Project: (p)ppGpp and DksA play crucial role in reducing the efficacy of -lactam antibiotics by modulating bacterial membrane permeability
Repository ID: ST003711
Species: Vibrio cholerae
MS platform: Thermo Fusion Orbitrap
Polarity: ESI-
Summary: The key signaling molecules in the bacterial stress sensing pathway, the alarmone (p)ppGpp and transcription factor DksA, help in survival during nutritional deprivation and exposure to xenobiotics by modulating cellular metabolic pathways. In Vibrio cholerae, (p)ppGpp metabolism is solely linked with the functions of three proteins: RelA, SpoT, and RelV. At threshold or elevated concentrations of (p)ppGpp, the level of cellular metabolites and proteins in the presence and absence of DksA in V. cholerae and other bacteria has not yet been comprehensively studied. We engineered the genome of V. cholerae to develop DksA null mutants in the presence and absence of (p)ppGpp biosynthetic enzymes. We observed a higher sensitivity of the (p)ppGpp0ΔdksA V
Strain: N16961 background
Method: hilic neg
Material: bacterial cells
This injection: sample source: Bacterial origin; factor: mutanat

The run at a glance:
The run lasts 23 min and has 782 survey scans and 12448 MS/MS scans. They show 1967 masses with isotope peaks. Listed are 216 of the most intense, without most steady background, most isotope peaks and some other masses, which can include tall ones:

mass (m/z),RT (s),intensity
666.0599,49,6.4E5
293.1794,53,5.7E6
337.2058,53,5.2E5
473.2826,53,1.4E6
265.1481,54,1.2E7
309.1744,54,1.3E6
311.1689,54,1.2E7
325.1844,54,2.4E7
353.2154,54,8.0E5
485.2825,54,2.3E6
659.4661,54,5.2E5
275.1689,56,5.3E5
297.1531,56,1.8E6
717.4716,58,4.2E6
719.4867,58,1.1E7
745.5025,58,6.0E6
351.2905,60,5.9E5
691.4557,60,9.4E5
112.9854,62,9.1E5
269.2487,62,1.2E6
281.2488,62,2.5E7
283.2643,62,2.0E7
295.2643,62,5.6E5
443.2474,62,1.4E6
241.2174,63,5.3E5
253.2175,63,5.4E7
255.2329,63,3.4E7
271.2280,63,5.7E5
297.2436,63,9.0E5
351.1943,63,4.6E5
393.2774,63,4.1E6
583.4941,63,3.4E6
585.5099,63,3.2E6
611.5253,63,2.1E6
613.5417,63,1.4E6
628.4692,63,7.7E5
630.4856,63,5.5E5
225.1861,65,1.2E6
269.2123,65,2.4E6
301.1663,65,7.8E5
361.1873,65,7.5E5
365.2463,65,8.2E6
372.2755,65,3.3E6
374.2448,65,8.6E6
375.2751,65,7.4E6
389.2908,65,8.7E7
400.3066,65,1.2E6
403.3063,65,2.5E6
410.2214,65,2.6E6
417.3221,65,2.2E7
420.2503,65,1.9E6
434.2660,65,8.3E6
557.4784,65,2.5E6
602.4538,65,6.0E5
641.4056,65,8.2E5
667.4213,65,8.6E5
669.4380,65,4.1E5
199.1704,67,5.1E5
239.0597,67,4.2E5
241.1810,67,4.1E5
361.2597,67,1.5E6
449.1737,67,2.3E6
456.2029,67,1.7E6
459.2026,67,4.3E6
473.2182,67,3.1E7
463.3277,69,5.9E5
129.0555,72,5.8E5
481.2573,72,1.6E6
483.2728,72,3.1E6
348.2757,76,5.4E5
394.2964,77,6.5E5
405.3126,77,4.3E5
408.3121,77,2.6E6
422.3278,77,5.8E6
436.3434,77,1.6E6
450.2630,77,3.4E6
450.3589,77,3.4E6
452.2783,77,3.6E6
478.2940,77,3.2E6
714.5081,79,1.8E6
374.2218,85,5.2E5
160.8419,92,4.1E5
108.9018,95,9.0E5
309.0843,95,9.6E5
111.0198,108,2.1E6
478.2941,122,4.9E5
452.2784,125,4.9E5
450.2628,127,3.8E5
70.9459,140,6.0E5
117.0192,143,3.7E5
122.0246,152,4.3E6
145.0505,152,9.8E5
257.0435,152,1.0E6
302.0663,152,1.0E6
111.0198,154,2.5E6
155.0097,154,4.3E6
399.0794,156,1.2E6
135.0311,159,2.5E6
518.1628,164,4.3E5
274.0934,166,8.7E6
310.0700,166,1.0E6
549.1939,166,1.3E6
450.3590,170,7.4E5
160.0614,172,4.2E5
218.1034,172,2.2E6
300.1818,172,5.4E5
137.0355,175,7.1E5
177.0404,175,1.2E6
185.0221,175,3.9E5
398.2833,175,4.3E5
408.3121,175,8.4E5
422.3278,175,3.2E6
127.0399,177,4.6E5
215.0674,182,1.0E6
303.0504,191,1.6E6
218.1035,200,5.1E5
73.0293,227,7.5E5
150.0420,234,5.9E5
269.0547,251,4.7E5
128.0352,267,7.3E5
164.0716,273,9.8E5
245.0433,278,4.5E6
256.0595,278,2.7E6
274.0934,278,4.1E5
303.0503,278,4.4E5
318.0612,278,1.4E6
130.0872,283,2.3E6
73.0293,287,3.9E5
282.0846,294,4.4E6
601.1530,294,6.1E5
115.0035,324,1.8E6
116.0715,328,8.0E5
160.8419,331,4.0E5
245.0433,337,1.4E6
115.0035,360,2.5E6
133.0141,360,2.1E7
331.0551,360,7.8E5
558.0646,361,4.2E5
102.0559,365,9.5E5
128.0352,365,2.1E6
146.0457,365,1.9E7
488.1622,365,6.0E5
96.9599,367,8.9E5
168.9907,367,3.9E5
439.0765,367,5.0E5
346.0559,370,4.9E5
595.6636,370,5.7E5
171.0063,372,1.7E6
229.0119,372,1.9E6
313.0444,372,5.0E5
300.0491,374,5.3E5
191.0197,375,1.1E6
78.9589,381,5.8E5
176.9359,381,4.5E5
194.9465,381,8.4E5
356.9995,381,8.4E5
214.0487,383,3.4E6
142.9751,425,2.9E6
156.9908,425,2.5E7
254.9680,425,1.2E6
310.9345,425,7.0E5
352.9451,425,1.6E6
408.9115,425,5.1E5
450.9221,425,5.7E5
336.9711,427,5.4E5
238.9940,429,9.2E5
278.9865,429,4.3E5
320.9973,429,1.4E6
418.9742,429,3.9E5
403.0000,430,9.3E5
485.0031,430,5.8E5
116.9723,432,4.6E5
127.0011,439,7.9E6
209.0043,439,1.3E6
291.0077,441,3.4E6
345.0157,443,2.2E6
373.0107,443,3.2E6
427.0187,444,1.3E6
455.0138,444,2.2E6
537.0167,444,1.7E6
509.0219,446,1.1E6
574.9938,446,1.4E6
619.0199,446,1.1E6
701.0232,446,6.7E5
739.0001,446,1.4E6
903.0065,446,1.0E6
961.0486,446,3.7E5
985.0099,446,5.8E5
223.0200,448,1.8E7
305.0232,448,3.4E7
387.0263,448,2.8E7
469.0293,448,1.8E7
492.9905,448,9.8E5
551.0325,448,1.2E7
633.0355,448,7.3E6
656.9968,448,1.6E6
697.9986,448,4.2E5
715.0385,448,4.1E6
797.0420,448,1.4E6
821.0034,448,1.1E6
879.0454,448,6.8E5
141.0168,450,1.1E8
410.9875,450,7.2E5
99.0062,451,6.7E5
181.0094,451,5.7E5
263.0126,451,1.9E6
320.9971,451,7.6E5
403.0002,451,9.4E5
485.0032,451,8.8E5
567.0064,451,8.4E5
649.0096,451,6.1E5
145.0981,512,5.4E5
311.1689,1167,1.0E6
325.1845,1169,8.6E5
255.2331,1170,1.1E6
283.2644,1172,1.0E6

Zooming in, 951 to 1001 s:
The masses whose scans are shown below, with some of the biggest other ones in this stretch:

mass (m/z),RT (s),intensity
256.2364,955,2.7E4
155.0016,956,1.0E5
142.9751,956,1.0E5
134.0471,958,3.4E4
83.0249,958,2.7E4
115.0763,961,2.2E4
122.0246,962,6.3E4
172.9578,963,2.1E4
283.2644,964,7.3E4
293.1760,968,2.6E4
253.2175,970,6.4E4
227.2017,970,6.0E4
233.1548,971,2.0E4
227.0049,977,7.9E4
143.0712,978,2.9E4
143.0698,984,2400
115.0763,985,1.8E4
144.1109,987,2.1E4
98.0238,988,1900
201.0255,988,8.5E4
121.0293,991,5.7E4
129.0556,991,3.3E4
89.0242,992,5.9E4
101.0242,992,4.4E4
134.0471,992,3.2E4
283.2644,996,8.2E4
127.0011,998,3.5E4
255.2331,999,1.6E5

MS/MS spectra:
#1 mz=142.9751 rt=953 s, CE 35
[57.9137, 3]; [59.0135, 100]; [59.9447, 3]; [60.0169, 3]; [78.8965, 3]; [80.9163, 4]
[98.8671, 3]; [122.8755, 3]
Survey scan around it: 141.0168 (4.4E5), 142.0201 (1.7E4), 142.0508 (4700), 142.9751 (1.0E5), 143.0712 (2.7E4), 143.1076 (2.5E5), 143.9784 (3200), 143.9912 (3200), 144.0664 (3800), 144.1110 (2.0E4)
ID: Tentative composition C2H4ClO5-. Another ion of the same compound would help confirm this. The spectrum may be mixed.

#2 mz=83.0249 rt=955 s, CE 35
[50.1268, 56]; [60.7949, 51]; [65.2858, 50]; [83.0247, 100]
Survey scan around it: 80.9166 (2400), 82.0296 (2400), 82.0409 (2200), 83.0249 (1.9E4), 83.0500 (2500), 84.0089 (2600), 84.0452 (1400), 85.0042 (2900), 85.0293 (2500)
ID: Tentative composition C3H3N2O-. A better scan would help confirm this. Much of the strong signal is not assigned to this ion.

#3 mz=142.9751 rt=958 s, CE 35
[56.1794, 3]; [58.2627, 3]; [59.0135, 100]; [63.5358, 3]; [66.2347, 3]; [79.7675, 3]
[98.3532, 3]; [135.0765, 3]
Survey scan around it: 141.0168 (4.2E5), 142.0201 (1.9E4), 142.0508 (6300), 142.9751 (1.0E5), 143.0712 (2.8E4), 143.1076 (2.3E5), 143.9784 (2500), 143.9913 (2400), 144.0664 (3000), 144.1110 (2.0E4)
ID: Tentative composition C2H4ClO5-. Another ion of the same compound would help confirm this. The spectrum may be mixed.

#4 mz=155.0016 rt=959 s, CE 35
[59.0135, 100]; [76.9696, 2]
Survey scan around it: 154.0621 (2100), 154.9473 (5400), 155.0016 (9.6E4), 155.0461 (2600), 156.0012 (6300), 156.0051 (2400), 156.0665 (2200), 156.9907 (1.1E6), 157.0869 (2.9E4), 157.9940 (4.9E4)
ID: Tentative composition C3H7O5S-. This spectrum alone may not be enough to confirm it.
Possible structures for C3H8O5S [M-H]- (probability): LLQ, O=S(=O)(O)CC(O)CO (45%); 2,2-dihydroxypropane-1-sulfonic acid, CC(O)(O)CS(=O)(=O)O (3%); something else (52%)

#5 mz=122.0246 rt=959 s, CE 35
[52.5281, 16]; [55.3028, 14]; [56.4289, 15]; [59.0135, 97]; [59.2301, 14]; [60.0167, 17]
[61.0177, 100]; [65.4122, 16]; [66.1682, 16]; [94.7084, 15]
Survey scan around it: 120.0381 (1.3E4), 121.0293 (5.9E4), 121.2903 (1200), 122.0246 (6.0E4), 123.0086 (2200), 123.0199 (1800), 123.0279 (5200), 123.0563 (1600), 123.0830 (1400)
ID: Tentative composition C6H4NO2-. A better scan would help confirm this.

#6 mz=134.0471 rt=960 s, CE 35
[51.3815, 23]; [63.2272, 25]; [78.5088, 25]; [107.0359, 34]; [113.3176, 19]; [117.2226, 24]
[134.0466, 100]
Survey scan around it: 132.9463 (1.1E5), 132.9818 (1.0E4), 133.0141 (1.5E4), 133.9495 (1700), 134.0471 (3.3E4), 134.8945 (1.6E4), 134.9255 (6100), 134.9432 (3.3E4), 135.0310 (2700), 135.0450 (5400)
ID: Neutral losses: HCN to 107.0359. The ion is C5H4N5-. A better scan would help confirm this.

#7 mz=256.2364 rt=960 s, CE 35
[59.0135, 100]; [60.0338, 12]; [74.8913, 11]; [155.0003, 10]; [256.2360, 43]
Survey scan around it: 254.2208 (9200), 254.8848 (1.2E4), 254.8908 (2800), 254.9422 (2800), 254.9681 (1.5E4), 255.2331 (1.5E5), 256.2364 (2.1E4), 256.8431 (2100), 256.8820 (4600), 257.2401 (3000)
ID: The ion is C16H31O2-. What was isolated is the M+1 isotope of that ion.

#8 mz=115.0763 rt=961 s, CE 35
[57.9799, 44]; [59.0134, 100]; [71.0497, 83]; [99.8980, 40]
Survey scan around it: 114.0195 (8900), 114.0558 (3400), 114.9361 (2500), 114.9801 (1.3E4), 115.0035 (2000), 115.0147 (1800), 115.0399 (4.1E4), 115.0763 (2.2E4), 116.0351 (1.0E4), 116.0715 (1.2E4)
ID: Fragment formulas: 71.0497 C4H7O-, 59.0134 C2H3O2-. The ion is C6H11O2-.

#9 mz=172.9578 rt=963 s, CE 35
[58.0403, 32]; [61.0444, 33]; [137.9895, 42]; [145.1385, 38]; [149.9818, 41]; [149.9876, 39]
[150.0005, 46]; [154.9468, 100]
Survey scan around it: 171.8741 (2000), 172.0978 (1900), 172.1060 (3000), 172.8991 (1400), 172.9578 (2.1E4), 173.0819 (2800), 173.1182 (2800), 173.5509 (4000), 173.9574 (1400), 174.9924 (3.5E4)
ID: Reads as inorganic or metal-containing ion. A better scan would help confirm this.

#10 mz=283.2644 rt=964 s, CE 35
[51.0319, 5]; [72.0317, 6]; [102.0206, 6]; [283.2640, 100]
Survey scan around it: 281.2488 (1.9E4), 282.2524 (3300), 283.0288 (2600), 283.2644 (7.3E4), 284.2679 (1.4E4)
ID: Tentative composition C18H35O2-.

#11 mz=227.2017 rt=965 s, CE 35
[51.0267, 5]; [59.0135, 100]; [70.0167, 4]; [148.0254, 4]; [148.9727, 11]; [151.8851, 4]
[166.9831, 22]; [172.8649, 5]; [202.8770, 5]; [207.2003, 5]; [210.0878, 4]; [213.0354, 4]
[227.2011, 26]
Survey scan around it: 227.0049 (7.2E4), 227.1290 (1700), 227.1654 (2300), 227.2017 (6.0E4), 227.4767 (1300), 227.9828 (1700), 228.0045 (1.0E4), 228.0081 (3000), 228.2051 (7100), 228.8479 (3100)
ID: C14H27O2-; most likely C14H28O2 as [M-H]-. No structure assigned. A better scan would help confirm this. The spectrum may be mixed.
Possible structures for C14H28O2 [M-H]- (probability): Dodecyl acetate, CCCCCCCCCCCCOC(C)=O (22%); something else (78%)

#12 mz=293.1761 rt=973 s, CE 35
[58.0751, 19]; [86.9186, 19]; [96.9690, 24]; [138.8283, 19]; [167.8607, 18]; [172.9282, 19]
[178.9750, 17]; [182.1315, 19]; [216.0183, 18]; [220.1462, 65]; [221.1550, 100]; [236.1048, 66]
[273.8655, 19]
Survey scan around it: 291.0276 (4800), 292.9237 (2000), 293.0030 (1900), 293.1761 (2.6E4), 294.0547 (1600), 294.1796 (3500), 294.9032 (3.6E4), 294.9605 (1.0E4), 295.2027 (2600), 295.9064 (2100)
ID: The ion is C17H25O4-. A better scan would help confirm this.

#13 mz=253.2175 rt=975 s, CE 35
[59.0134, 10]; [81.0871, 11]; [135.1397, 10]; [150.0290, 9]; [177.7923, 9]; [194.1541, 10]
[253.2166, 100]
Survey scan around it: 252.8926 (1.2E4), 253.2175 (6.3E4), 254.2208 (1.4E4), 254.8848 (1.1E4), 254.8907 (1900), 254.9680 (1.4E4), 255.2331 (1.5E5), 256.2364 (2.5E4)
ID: Tentative composition C16H29O2-.

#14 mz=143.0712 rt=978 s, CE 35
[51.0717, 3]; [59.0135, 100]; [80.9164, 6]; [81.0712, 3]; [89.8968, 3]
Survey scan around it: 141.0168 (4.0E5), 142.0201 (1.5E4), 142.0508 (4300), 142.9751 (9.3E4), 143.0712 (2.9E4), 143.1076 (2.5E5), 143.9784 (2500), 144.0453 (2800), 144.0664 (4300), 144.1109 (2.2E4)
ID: C7H11O3-; most likely C7H12O3 as [M-H]-. No structure assigned. The spectrum may be mixed.

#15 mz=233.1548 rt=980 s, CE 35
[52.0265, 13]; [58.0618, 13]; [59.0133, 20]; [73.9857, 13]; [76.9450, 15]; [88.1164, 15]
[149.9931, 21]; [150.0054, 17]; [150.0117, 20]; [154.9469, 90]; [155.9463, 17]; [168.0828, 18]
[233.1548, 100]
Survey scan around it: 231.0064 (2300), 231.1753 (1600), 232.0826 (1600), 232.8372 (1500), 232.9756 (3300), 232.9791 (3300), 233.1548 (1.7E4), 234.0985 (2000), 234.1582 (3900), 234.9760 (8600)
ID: Tentative composition C15H21O2-. A better scan would help confirm this. Much of the strong signal is not assigned to this ion.

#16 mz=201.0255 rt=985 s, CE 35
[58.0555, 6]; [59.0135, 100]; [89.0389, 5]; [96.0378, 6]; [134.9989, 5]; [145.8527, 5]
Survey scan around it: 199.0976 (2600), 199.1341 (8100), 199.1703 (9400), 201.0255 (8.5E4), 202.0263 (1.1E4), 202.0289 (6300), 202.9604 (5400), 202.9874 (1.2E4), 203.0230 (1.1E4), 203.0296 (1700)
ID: Formula: undetermined. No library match.

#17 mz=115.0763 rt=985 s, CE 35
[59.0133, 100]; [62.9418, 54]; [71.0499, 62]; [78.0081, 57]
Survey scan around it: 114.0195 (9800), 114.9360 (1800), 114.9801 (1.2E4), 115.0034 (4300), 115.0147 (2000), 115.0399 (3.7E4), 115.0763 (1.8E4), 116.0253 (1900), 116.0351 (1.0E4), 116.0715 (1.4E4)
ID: Neutral losses: C4H8 to 59.0133. C6H11O2-; most likely C6H12O2 as [M-H]-. No structure assigned. The spectrum may be mixed.

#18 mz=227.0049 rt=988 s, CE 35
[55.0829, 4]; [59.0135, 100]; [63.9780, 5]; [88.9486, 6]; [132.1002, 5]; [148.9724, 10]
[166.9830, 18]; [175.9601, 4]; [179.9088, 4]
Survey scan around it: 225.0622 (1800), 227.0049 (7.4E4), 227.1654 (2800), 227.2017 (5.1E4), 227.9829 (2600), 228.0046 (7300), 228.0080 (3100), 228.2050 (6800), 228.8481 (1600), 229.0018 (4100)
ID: Neutral losses: C2H4O2 to 166.9830. Formula: undetermined. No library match.

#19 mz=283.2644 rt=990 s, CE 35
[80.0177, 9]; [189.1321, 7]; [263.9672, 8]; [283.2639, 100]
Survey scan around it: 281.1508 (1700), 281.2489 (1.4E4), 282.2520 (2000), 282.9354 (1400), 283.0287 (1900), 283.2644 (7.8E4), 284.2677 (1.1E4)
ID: Tentative composition C18H35O2-.

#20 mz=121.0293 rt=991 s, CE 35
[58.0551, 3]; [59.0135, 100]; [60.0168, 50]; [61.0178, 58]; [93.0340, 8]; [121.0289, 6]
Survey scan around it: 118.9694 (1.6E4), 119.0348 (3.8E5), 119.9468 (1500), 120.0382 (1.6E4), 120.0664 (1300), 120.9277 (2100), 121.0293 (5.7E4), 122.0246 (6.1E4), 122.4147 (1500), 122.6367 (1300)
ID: C7H5O2-; most likely C7H6O2 as [M-H]-. No structure assigned. Much of the strong signal is not assigned to this ion.

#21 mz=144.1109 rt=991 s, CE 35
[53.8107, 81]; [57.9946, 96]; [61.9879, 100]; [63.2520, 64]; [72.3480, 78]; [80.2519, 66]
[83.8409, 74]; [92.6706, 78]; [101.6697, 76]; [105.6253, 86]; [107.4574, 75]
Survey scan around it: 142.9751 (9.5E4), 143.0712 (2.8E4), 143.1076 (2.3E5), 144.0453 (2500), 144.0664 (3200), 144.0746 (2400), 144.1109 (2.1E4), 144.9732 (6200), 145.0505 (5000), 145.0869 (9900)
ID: Tentative composition C8H15O2-. What was isolated is the M+1 isotope of that ion.

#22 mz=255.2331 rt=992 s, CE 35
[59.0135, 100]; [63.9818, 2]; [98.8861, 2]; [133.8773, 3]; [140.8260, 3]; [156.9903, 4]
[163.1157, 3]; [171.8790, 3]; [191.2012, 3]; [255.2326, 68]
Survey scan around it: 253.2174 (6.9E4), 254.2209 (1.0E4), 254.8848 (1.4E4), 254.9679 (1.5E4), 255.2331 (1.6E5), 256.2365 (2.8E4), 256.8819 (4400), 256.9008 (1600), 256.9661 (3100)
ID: C16H31O2-; most likely C16H32O2 as [M-H]-. No structure assigned.
Possible structures for C16H32O2 [M-H]- (probability): Tetradecyl acetate, CCCCCCCCCCCCCCOC(C)=O (25%); tetradecan-2-yl acetate, CCCCCCCCCCCCC(C)OC(C)=O (4%); tetradecan-5-yl acetate, CCCCCCCCCC(CCCC)OC(C)=O (4%); tetradecan-6-yl acetate, CCCCCCCCC(CCCCC)OC(C)=O (3%); tetradecan-7-yl acetate, CCCCCCCC(CCCCCC)OC(C)=O (3%); something else (61%)

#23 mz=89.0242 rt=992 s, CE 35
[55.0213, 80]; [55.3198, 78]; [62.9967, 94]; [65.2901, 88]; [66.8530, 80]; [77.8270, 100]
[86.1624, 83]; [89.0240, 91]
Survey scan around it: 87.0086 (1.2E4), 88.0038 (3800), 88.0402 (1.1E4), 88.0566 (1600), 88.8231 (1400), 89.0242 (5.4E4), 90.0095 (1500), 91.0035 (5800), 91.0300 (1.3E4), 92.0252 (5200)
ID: The ion is C3H5O3-. A better scan would help confirm this. Much of the strong signal is not assigned to this ion.

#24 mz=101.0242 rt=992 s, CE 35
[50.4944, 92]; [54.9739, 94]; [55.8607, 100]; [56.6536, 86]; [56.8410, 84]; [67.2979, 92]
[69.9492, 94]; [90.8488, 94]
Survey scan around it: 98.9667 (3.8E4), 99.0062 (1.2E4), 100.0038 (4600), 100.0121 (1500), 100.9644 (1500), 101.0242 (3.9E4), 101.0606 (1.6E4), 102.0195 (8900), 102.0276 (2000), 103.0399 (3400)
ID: The ion is C4H5O3-. A better scan would help confirm this. Much of the strong signal is not assigned to this ion.

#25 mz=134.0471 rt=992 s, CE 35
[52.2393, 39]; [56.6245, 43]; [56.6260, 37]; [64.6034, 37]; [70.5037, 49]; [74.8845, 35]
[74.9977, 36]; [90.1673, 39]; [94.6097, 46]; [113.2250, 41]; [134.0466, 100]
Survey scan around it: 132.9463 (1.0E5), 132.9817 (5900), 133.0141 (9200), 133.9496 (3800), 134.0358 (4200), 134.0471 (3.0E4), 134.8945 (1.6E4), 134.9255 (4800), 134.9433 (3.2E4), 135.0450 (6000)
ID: The ion is C5H4N5-. A better scan would help confirm this. Much of the strong signal is not assigned to this ion.

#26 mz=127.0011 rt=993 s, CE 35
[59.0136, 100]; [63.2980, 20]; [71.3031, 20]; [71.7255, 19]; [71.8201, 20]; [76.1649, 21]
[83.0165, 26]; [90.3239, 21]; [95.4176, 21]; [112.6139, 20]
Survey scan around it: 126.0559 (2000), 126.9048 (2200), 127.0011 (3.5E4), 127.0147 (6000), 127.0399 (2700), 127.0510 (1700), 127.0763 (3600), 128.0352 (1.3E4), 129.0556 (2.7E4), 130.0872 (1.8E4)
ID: Tentative composition C3H4NaO4-. Another ion of the same compound would help confirm this. Much of the strong signal is not assigned to this ion.

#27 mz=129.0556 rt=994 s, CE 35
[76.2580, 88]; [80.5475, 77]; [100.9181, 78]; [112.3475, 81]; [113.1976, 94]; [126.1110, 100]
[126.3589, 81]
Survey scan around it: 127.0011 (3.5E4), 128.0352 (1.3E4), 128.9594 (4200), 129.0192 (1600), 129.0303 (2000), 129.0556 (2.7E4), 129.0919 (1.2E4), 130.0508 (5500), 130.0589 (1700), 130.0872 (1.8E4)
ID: The ion is C6H9O3-. A better scan would help confirm this. Much of the strong signal is not assigned to this ion.

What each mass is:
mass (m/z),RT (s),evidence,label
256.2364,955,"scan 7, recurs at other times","perhaps an isotope peak of C16H31O2- (perhaps background, or a peak's tail)"
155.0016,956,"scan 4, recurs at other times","tentatively C3H7O5S- (perhaps background, or a peak's tail)"
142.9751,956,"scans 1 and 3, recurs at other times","tentatively C2H4ClO5- (the spectrum may be mixed) (perhaps background, or a peak's tail)"
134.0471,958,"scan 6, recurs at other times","probably C5H4N5- (perhaps background, or a peak's tail)"
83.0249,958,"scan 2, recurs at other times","tentatively C3H3N2O- (the spectrum may be mixed) (perhaps background, or a peak's tail)"
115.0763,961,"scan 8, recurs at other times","C6H11O2- (perhaps background, or a peak's tail)"
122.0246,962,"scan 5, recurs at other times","tentatively C6H4NO2- (perhaps background, or a peak's tail)"
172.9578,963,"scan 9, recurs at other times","probably an inorganic or metal-containing ion (perhaps background, or a peak's tail)"
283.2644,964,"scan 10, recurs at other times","tentatively C18H35O2- (perhaps background, or a peak's tail)"
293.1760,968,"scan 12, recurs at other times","probably C17H25O4- (perhaps background, or a peak's tail)"
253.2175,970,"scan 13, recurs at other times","tentatively C16H29O2- (perhaps background, or a peak's tail)"
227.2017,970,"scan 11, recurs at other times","probably C14H28O2 [M-H]- (the spectrum may be mixed) (perhaps background, or a peak's tail)"
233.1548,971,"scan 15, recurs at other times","tentatively C15H21O2- (the spectrum may be mixed) (perhaps background, or a peak's tail)"
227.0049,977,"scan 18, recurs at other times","unknown (perhaps background, or a peak's tail)"
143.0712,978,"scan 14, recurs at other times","probably C7H12O3 [M-H]- (the spectrum may be mixed) (perhaps background, or a peak's tail)"
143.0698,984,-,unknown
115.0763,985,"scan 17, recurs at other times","probably C6H12O2 [M-H]- (the spectrum may be mixed) (perhaps background, or a peak's tail)"
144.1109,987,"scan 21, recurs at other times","perhaps an isotope peak of C8H15O2- (perhaps background, or a peak's tail)"
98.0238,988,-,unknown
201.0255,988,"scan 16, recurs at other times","unknown (perhaps background, or a peak's tail)"
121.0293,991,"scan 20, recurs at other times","probably C7H6O2 [M-H]- (the spectrum may be mixed) (perhaps background, or a peak's tail)"
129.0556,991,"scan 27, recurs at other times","probably C6H9O3- (the spectrum may be mixed) (perhaps background, or a peak's tail)"
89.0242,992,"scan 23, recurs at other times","probably C3H5O3- (the spectrum may be mixed) (perhaps background, or a peak's tail)"
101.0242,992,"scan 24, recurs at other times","probably C4H5O3- (the spectrum may be mixed) (perhaps background, or a peak's tail)"
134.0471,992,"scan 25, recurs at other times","probably C5H4N5- (the spectrum may be mixed) (perhaps background, or a peak's tail)"
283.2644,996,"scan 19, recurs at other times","tentatively C18H35O2- (perhaps background, or a peak's tail)"
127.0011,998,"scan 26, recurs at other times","tentatively C3H4NaO4- (the spectrum may be mixed) (perhaps background, or a peak's tail)"
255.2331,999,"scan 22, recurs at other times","probably C16H32O2 [M-H]- (perhaps background, or a peak's tail)"